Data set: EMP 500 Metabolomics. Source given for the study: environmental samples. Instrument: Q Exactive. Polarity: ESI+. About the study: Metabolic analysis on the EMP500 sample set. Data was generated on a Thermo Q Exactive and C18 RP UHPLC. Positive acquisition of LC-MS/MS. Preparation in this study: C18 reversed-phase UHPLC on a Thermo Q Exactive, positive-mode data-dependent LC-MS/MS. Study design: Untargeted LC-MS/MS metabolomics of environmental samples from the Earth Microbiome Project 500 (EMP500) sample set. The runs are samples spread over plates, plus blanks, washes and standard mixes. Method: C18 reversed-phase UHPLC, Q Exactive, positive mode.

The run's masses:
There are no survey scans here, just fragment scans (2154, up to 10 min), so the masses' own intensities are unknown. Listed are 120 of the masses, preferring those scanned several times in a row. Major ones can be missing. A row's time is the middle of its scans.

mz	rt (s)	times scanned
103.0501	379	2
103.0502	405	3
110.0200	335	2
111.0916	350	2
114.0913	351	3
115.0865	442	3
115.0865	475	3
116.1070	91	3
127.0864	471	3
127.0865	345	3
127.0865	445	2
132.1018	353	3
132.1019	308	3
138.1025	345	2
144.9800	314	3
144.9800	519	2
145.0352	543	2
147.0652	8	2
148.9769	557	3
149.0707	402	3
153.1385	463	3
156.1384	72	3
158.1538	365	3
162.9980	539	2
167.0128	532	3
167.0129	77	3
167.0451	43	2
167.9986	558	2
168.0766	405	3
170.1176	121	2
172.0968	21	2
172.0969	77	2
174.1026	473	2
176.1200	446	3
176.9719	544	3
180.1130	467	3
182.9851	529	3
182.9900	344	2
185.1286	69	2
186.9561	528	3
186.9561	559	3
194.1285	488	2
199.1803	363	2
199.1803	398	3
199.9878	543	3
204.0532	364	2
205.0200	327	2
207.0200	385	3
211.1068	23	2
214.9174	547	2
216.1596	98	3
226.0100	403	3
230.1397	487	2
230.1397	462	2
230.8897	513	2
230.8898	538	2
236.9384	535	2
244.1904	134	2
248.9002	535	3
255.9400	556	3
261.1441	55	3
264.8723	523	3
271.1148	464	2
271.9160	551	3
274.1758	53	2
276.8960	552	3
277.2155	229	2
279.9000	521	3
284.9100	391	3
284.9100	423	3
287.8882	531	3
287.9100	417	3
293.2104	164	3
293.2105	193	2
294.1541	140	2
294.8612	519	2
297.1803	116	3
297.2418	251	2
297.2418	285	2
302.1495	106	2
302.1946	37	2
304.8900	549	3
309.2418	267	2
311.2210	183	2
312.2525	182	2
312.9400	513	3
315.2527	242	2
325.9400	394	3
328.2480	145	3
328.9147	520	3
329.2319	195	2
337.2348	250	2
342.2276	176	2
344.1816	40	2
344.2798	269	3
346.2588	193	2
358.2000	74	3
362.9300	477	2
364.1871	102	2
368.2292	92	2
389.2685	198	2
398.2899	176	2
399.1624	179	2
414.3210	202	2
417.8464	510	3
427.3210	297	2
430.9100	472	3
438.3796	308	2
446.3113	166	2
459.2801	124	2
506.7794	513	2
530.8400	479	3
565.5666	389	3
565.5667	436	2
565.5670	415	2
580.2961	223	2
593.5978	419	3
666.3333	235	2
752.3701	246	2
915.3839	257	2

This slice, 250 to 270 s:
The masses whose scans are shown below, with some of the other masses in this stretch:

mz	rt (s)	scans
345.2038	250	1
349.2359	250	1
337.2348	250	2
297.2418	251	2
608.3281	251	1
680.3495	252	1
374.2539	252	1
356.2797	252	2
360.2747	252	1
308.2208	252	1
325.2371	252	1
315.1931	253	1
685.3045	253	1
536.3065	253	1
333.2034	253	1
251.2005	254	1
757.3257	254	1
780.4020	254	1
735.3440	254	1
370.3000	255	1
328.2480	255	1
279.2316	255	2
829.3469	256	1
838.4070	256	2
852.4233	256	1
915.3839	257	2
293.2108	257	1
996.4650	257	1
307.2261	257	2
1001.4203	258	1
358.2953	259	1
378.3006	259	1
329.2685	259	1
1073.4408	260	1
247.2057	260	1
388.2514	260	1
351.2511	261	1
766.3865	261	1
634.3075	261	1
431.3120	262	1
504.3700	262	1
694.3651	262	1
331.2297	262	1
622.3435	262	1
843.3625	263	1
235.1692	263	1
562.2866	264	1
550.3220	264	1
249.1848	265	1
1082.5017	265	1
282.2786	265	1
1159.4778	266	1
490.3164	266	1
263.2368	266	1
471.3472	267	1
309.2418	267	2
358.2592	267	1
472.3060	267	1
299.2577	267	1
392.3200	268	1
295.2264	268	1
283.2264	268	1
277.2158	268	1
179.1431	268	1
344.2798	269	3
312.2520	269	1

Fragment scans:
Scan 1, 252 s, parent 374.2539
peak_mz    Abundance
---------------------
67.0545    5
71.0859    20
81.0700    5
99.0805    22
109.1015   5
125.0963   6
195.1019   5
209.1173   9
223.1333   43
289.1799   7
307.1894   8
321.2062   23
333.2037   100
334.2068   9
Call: Ion formula C19H36NO6+; adduct and structure open. A better scan would help confirm this. Some main peaks are unassigned, so the spectrum may be mixed.

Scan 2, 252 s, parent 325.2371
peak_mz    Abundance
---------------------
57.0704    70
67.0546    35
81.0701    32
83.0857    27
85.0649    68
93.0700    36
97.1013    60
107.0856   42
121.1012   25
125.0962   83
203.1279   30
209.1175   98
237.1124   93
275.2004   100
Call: Likely formula C19H32O4 ([M+H]+, ion C19H33O4+). Estimated probability 0.78.
Peaks:
  57.0704: C4H9+
  67.0546: C5H7+
  81.0701: C6H9+
  83.0857: C6H11+
  85.0649: C5H9O+
  93.0700: C7H9+
  97.1013: C7H13+
  107.0856: C8H11+
  121.1012: C9H13+
  125.0962: C8H13O+
  203.1279: C10H19O4+
  209.1175: C12H17O3+
  275.2004: C18H27O2+

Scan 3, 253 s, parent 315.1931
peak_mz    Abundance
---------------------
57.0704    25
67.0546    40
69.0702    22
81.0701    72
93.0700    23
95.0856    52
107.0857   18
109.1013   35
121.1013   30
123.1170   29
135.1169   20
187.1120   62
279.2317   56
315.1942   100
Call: Best ion formula, uncertain: C18H28NaO3+. Estimated probability 0.59.
Peaks:
  57.0704: C4H9+
  67.0546: C5H7+
  69.0702: C5H9+
  81.0701: C6H9+
  93.0700: C7H9+
  95.0856: C7H11+
  107.0857: C8H11+
  109.1013: C8H13+
  121.1013: C9H13+
  123.1170: C9H15+
  135.1169: C10H15+
  187.1120: C13H15O+
  315.1942: C18H28NaO3+ (precursor)

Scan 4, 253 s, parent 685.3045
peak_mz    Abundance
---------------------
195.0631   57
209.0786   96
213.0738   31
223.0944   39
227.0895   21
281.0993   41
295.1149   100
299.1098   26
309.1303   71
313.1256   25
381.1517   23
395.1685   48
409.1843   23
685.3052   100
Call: Likely formula C31H50O15 ([M+Na]+, ion C31H50NaO15+). Estimated probability 0.96.
Peaks:
  195.0631: C8H12NaO4+
  209.0786: C9H14NaO4+
  213.0738: C8H14NaO5+
  223.0944: C10H16NaO4+
  227.0895: C9H16NaO5+
  281.0993: C12H18NaO6+
  295.1149: C13H20NaO6+
  299.1098: C12H20NaO7+
  309.1303: C14H22NaO6+
  313.1256: C13H22NaO7+
  381.1517: C17H26NaO8+
  685.3052: C31H50NaO15+ (precursor)

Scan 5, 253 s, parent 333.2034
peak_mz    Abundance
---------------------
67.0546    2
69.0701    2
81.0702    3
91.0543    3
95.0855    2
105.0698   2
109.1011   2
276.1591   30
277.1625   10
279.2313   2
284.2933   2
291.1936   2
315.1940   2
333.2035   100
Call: Ion formula C18H30NaO4+; adduct and structure open. A better scan would help confirm this.

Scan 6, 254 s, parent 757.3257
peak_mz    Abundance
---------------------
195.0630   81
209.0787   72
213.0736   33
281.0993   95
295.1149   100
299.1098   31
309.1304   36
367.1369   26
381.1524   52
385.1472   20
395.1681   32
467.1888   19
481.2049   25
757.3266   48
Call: Likely formula C34H54O17 ([M+Na]+, ion C34H54NaO17+). Estimated probability 0.93. Class: Carboxylic acids and derivatives.
Peaks:
  195.0630: C8H12NaO4+
  209.0787: C9H14NaO4+
  213.0736: C8H14NaO5+
  281.0993: C12H18NaO6+
  295.1149: C13H20NaO6+
  299.1098: C12H20NaO7+
  309.1304: C14H22NaO6+
  385.1472: C16H26NaO9+
  757.3266: C34H54NaO17+ (precursor)

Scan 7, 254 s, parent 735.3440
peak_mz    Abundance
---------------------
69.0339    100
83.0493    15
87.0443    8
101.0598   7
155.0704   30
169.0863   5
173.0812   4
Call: Elutes with scan 6, and the two masses fit one molecule, C34H54O17, as [M+Na]+ there and [M+H]+ here. The ion is then C34H55O17+.
Peaks:
  69.0339: C4H5O+
  83.0493: C5H7O+
  87.0443: C4H7O2+
  101.0598: C5H9O2+
  155.0704: C8H11O3+
  169.0863: C9H13O3+

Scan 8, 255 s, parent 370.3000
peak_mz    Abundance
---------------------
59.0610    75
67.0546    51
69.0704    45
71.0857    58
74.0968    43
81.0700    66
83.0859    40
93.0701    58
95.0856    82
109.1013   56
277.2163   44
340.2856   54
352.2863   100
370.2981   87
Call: By mass alone: 109.1013 C8H13+, 95.0856 C7H11+, 93.0701 C7H9+, 83.0859 C6H11+, 81.0700 C6H9+, 74.0968 C4H12N+, 71.0857 C5H11+, 69.0704 C5H9+, 67.0546 C5H7+, 59.0610 C2H7N2+. No formula scored well. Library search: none.

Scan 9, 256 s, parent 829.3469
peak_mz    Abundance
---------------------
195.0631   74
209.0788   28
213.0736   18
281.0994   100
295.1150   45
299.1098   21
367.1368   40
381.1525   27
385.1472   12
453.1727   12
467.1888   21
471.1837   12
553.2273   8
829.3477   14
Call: Best ion formula, uncertain: C37H58NaO19+. Estimated probability 0.59.
Peaks:
  195.0631: C8H12NaO4+
  209.0788: C9H14NaO4+
  213.0736: C8H14NaO5+
  281.0994: C12H18NaO6+
  295.1150: C13H20NaO6+
  299.1098: C12H20NaO7+
  367.1368: C16H24NaO8+
  385.1472: C16H26NaO9+
  453.1727: C20H30NaO10+
  829.3477: C37H58NaO19+ (precursor)

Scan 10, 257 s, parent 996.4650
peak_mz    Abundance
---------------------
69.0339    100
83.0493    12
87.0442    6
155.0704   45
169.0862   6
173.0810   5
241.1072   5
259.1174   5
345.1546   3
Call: By mass alone: 155.0704 C8H11O3+, 87.0442 C4H7O2+, 83.0493 C5H7O+, 69.0339 C4H5O+. No formula scored well. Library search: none.

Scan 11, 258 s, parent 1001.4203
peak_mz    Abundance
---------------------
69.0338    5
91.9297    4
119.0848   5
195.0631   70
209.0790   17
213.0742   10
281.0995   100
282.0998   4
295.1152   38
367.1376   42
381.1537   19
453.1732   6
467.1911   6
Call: Best ion formula, uncertain: C45H70NaO23+. Estimated probability 0.51.
Peaks:
  69.0338: C4H5O+
  119.0848: C9H11+
  195.0631: C8H12NaO4+
  209.0790: C9H14NaO4+
  213.0742: C8H14NaO5+
  281.0995: C12H18NaO6+
  295.1152: C13H20NaO6+

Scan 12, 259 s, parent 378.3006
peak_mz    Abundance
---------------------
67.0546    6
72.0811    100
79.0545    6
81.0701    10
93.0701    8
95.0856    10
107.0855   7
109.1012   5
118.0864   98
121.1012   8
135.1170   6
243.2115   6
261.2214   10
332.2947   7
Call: Ion formula C23H40NO3+; adduct and structure open. Estimated probability 1.00. Class: Carboxylic acids and derivatives.
Peaks:
  67.0546: C5H7+
  72.0811: C4H10N+
  79.0545: C6H7+
  81.0701: C6H9+
  93.0701: C7H9+
  95.0856: C7H11+
  107.0855: C8H11+
  109.1012: C8H13+
  118.0864: C5H12NO2+
  121.1012: C9H13+
  135.1170: C10H15+
  243.2115: C18H27+
  261.2214: C18H29O+
  332.2947: C22H38NO+ loss of CH2O2

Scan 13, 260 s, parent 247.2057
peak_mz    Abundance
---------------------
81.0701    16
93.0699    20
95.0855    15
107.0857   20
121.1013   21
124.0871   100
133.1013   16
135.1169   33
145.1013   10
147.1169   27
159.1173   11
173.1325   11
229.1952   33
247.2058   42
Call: Ion formula C17H27O+; adduct and structure open. Estimated probability 1.00.
Peaks:
  81.0701: C6H9+
  93.0699: C7H9+
  95.0855: C7H11+
  107.0857: C8H11+
  121.1013: C9H13+
  133.1013: C10H13+
  135.1169: C10H15+
  145.1013: C11H13+
  147.1169: C11H15+
  159.1173: C12H15+ loss of C5H12O
  173.1325: C13H17+ loss of C4H10O
  229.1952: C17H25+ loss of H2O
  247.2058: C17H27O+ (precursor)

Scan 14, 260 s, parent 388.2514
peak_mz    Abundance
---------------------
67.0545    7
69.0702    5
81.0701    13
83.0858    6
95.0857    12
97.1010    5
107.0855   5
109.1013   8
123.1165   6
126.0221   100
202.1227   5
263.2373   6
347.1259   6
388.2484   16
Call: Likely the lipid FA 18:2 amide of taurine (C20H37NO4S, [M+H]+). Estimated probability 0.81.
Peaks:
  67.0545: C5H7+
  69.0702: C5H9+
  81.0701: C6H9+
  83.0858: C6H11+
  95.0857: C7H11+
  97.1010: C7H13+
  107.0855: C8H11+
  109.1013: C8H13+
  123.1165: C9H15+
  126.0221: C2H8NO3S+
  202.1227: C13H16NO+
  263.2373: C18H31O+
  388.2484: C20H38NO4S+ (precursor)

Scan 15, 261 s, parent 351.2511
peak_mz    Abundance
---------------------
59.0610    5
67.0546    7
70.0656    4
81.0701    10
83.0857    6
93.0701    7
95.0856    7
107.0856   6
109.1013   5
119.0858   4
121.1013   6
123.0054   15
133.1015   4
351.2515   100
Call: By mass alone: 133.1015 C10H13+, 121.1013 C9H13+, 119.0858 C9H11+, 109.1013 C8H13+, 107.0856 C8H11+, 95.0856 C7H11+, 93.0701 C7H9+, 83.0857 C6H11+, 81.0701 C6H9+, 70.0656 C4H8N+, 67.0546 C5H7+, 59.0610 C2H7N2+. Commonly read as 70.0656 (proline immonium), though other structures fit. No formula scored well. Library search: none.

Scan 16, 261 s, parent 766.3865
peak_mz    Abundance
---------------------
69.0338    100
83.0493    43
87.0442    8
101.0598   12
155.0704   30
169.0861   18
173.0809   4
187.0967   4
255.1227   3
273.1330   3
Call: Best ion formula, uncertain: C35H60NO17+. Estimated probability 0.68.
Peaks:
  69.0338: C4H5O+
  83.0493: C5H7O+
  87.0442: C4H7O2+
  101.0598: C5H9O2+
  155.0704: C8H11O3+
  169.0861: C9H13O3+
  173.0809: C8H13O4+
  187.0967: C9H15O4+

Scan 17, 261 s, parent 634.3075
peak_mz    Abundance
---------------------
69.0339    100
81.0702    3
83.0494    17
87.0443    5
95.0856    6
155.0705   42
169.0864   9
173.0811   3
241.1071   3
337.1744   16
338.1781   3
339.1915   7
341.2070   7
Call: Best ion formula, uncertain: C29H48NO14+. Estimated probability 0.79.
Peaks:
  69.0339: C4H5O+
  83.0494: C5H7O+
  87.0443: C4H7O2+
  95.0856: C7H11+
  155.0705: C8H11O3+
  169.0864: C9H13O3+

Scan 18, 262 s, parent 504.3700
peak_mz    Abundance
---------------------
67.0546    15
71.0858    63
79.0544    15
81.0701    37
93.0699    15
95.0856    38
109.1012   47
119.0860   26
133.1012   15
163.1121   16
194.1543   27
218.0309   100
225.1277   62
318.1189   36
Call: By mass alone: 163.1121 C11H15O+, 133.1012 C10H13+, 119.0860 C9H11+, 109.1012 C8H13+, 95.0856 C7H11+, 93.0699 C7H9+, 81.0701 C6H9+, 79.0544 C6H7+, 71.0858 C5H11+, 67.0546 C5H7+. No formula scored well. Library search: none.

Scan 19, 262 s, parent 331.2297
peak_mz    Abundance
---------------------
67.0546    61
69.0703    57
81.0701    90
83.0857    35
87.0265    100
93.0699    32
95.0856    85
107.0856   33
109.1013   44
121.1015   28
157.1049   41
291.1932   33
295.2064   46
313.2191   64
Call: Best formula C18H34O3S as [M+H]+; not identified further.
Peaks:
  67.0546: C5H7+
  69.0703: C5H9+
  81.0701: C6H9+
  83.0857: C6H11+
  87.0265: C4H7S+
  93.0699: C7H9+
  95.0856: C7H11+
  107.0856: C8H11+
  109.1013: C8H13+
  121.1015: C9H13+
  157.1049: C9H17S+
  313.2191: C18H33O2S+ loss of H2O

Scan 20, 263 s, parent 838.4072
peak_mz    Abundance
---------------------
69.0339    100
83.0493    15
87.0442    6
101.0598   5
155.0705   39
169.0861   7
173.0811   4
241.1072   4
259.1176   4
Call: Likely formula C38H60O19 ([M+NH4]+, ion C38H64NO19+). Estimated probability 0.76.
Peaks:
  69.0339: C4H5O+
  83.0493: C5H7O+
  87.0442: C4H7O2+
  101.0598: C5H9O2+
  155.0705: C8H11O3+
  169.0861: C9H13O3+
  241.1072: C12H17O5+
Possible structures for C38H60O19 [M+NH4]+ (probability):
  CCOC(=O)CC(C)OC(=O)CC(C)OC(=O)CC(C)OC(=O)CC(C)OC(=O)CC(C)OC(=O)CC(C)OC(=O)CC(C)OC(=O)CC(C)OC(=O)CC(C)O (in silico): 0.15
  not listed: 0.85

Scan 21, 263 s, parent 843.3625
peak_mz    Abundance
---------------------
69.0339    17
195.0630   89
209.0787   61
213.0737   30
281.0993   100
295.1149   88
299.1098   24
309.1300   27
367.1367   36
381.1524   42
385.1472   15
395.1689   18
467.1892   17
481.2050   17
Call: Best ion formula, uncertain: C38H60NaO19+. Estimated probability 0.78.
Peaks:
  69.0339: C4H5O+
  195.0630: C8H12NaO4+
  209.0787: C9H14NaO4+
  213.0737: C8H14NaO5+
  281.0993: C12H18NaO6+
  295.1149: C13H20NaO6+
  299.1098: C12H20NaO7+
  309.1300: C14H22NaO6+
  367.1367: C16H24NaO8+
  381.1524: C17H26NaO8+
  385.1472: C16H26NaO9+

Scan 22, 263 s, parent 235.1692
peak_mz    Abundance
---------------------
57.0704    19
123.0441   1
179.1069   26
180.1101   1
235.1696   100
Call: Likely 3,5-Ditert-butyl-4-hydroxybenzaldehyde, CC(C)(C)c1cc(C=O)cc(C(C)(C)C)c1O (C15H22O2, [M+H]+). Estimated probability 0.88.
Peaks:
  57.0704: C4H9+ (piece *C(C)(C)C)
  123.0441: C7H7O2+
  179.1069: C11H15O2+ (piece *c1cc(C=O)cc(C(C)(C)C)c1O)
  235.1696: C15H23O2+ (precursor)
Possible structures for C15H22O2 [M+H]+ (probability):
  3,5-Ditert-butyl-4-hydroxybenzaldehyde, CC(C)(C)c1cc(C=O)cc(C(C)(C)C)c1O: 0.88
  3,5-Di-tert-butylsalicylaldehyde, CC(C)(C)c1cc(C=O)c(O)c(C(C)(C)C)c1: 0.06
  not listed: 0.06

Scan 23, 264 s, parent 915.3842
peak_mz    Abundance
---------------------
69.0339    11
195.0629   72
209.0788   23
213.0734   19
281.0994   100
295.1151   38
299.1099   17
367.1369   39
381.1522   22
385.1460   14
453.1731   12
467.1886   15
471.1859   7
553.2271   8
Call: Best ion formula, uncertain: C41H64NaO21+. Estimated probability 0.58.
Peaks:
  69.0339: C4H5O+
  195.0629: C8H12NaO4+
  209.0788: C9H14NaO4+
  213.0734: C8H14NaO5+
  281.0994: C12H18NaO6+
  295.1151: C13H20NaO6+
  299.1099: C12H20NaO7+
  381.1522: C17H26NaO8+
  385.1460: C16H26NaO9+
  453.1731: C20H30NaO10+
  467.1886: C21H32NaO10+

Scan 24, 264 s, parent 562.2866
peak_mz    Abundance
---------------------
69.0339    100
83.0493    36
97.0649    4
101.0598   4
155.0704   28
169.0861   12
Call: Ranked ion formulas (unconfirmed): C26H44NO12+ 0.81. Top candidate: [M+NH4]+ of C26H40O12. Assuming C26H44NO12+: peaks explained: 169.0861 C9H13O3+, 155.0704 C8H11O3+, 101.0598 C5H9O2+, 83.0493 C5H7O+, 69.0339 C4H5O+. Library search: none.

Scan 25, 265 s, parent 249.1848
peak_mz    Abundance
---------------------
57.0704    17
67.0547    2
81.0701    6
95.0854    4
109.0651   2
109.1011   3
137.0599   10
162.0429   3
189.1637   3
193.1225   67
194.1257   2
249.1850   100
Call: [M+H]+ of C16H24O2; best candidate, uncertain: 3',5'-Bis(tert-butyl)-4'-hydroxyacetophenone, CC(=O)c1cc(C(C)(C)C)c(O)c(C(C)(C)C)c1. Estimated probability 0.63.
Peaks:
  57.0704: C4H9+
  81.0701: C6H9+
  95.0854: C7H11+
  109.1011: C8H13+
  137.0599: C8H9O2+
  189.1637: C14H21+ loss of C2H4O2
  193.1225: C12H17O2+ loss of C4H8
  249.1850: C16H25O2+ (precursor)
Possible structures for C16H24O2 [M+H]+ (probability):
  3',5'-Bis(tert-butyl)-4'-hydroxyacetophenone, CC(=O)c1cc(C(C)(C)C)c(O)c(C(C)(C)C)c1: 0.63
  not listed: 0.37

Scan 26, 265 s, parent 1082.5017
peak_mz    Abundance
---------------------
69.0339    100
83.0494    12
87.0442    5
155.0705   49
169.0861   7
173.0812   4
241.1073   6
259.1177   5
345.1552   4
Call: By mass alone: 155.0705 C8H11O3+, 87.0442 C4H7O2+, 83.0494 C5H7O+, 69.0339 C4H5O+. No formula scored well. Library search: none.

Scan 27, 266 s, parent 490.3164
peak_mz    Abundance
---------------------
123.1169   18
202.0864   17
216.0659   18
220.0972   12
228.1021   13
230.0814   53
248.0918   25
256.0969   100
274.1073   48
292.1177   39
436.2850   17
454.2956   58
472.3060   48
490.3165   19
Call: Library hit: CCC(C)CC(C)C=C(C)C1OC(c2c(O)c(C3(O)CCC(=O)CC3O)cn(C)c2=O)CCC1C; C28H43NO6; [M+H]+. Compound class: Lipids and lipid-like molecules > Prenol lipids.
Peaks:
  123.1169: C9H15+
  202.0864: C12H12NO2+
  216.0659: C12H10NO3+
  220.0972: C12H14NO3+
  228.1021: C14H14NO2+
  230.0814: C13H12NO3+
  248.0918: C13H14NO4+
  256.0969: C15H14NO3+
  274.1073: C15H16NO4+
  292.1177: C15H18NO5+
  436.2850: C28H38NO3+ loss of 3 H2O
  454.2956: C28H40NO4+ loss of 2 H2O
  472.3060: C28H42NO5+ loss of H2O
  490.3165: C28H44NO6+ (precursor)

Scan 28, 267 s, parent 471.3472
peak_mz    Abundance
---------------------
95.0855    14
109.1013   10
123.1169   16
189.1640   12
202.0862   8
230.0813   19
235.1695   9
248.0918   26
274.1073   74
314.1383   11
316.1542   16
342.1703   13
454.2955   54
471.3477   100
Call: Best ion formula, uncertain: C30H47O4+. Some main peaks are unassigned, so the spectrum may be mixed.

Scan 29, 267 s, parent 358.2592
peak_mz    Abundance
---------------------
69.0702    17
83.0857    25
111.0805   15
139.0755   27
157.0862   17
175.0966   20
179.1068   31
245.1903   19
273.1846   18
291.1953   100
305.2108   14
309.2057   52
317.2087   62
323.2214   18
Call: Best ion formula, uncertain: C19H36NO5+. Estimated probability 0.80.
Peaks:
  69.0702: C5H9+
  83.0857: C6H11+
  111.0805: C7H11O+
  139.0755: C8H11O2+
  157.0862: C8H13O3+
  175.0966: C8H15O4+
  179.1068: C11H15O2+
  245.1903: C17H25O+
  273.1846: C18H25O2+
  291.1953: C18H27O3+
  305.2108: C19H29O3+ loss of 2 H2O + NH3
  309.2057: C18H29O4+
  323.2214: C19H31O4+ loss of H2O + NH3

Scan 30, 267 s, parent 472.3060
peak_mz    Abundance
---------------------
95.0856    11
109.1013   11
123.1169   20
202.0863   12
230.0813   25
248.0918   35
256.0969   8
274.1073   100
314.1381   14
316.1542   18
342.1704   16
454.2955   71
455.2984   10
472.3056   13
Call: Appears at about the same time as scan 27, and the two masses fit one molecule, C28H43NO6, as [M+H]+ there and [M+H-H2O]+ here. So this ion is probably C28H42NO5+.
Peaks:
  95.0856: C7H11+
  109.1013: C8H13+
  123.1169: C9H15+
  202.0863: C12H12NO2+
  230.0813: C13H12NO3+
  248.0918: C13H14NO4+
  256.0969: C15H14NO3+
  274.1073: C15H16NO4+
  314.1381: C18H20NO4+
  316.1542: C18H22NO4+
  342.1704: C20H24NO4+
  454.2955: C28H40NO4+ loss of H2O
  472.3056: C28H42NO5+ (precursor)

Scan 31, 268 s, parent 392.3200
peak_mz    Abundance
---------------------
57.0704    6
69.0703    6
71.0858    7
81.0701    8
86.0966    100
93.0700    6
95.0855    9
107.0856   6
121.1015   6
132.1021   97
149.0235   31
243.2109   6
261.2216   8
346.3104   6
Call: By mass alone: 132.1021 C6H14NO2+, 121.1015 C9H13+, 107.0856 C8H11+, 95.0855 C7H11+, 93.0700 C7H9+, 86.0966 C5H12N+, 81.0701 C6H9+, 71.0858 C5H11+, 69.0703 C5H9+, 57.0704 C4H9+. Commonly read as 86.0966 (leucine or isoleucine immonium), though other structures fit. No formula scored well. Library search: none.

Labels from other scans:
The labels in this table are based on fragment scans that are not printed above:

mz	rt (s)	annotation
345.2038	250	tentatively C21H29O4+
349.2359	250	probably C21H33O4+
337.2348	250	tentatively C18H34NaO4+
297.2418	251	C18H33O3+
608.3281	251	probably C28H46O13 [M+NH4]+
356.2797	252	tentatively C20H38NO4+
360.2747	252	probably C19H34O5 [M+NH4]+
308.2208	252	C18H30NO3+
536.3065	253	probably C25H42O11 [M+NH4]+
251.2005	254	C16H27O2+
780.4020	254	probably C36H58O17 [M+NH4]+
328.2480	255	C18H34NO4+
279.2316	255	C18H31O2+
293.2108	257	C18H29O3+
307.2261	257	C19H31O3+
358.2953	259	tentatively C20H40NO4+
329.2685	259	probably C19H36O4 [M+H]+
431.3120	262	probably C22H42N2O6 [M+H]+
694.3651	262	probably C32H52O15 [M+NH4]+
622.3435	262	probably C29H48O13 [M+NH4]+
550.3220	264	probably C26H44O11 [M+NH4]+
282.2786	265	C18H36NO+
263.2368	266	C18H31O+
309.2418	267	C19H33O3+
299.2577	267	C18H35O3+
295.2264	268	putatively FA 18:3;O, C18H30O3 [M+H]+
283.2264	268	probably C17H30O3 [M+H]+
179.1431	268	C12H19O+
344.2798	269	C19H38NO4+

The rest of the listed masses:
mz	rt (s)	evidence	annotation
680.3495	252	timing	probably [M+NH4]+ of the molecule that gives 685.3045 (C31H50O15)
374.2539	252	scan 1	probably C19H36NO6+ (the spectrum may be mixed)
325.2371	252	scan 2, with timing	probably [M+H-H2O]+ of the molecule that gives 360.2747 (C19H34O5)
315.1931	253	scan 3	tentatively C18H28NaO3+
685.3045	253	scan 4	probably C31H50O15 [M+Na]+
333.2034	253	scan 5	probably C18H30NaO4+
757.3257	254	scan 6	probably C34H54O17 [M+Na]+
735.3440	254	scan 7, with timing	probably [M+H]+ of the molecule that gives 757.3257 (C34H54O17)
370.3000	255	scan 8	no label
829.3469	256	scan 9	tentatively C37H58NaO19+
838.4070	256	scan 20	probably C38H60O19 [M+NH4]+
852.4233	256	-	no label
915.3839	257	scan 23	tentatively C41H64NaO21+
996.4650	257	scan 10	no label
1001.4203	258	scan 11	tentatively C45H70NaO23+
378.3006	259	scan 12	C23H40NO3+
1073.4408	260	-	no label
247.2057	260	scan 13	C17H27O+
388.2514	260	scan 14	likely FA 18:2 amide of taurine, C20H37NO4S [M+H]+
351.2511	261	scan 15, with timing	probably [M+Na]+ of the molecule that gives 329.2685 (C19H36O4)
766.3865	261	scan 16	tentatively C35H60NO17+
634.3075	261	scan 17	tentatively C29H48NO14+
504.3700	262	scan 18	no label
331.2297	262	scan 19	probably C18H34O3S [M+H]+
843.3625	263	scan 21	tentatively C38H60NaO19+
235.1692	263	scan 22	likely 3,5-Ditert-butyl-4-hydroxybenzaldehyde, C15H22O2 [M+H]+, usually a lab contaminant
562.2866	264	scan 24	no label
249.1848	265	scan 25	tentatively 3',5'-Bis(tert-butyl)-4'-hydroxyacetophenone, C16H24O2 [M+H]+, usually a lab contaminant
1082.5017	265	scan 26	no label
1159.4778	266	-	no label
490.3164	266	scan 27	putatively CCC(C)CC(C)C=C(C)C1OC(c2c(O)c(C3(O)CCC(=O)CC3O)cn(C)c2=O)CCC1C, C28H43NO6 [M+H]+
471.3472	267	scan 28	tentatively C30H47O4+ (the spectrum may be mixed)
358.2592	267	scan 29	tentatively C19H36NO5+
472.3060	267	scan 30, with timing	probably [M+H-H2O]+ of the molecule that gives 490.3164 (C28H43NO6)
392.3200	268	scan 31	no label
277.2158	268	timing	probably [M+H-H2O]+ of the molecule that gives 295.2264 (putatively FA 18:3;O)
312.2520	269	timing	probably [M+NH4]+ of the molecule that gives 295.2264 (putatively FA 18:3;O)

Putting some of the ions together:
- At 252 s, 2 masses probably come from one molecule, C19H34O5: 360.2747 [M+NH4]+ and 325.2371 [M+H-H2O]+.
- At 253 s, 2 masses probably come from one molecule, C31H50O15: 685.3045 [M+Na]+ and 680.3495 [M+NH4]+.
- At 254 s, 2 masses probably come from one molecule, C34H54O17: 757.3257 [M+Na]+ and 735.3440 [M+H]+.
- At 259 s, 2 masses probably come from one molecule, C19H36O4: 329.2685 [M+H]+ and 351.2511 [M+Na]+.
- At 266 s, 2 masses probably come from one molecule, putatively CCC(C)CC(C)C=C(C)C1OC(c2c(O)c(C3(O)CCC(=O)CC3O)cn(C)c2=O)CCC1C (C28H43NO6): 490.3164 [M+H]+ and 472.3060 [M+H-H2O]+.
- At 268 s, 3 masses probably come from one molecule, putatively FA 18:3;O (C18H30O3): 295.2264 [M+H]+, 312.2520 [M+NH4]+ and 277.2158 [M+H-H2O]+.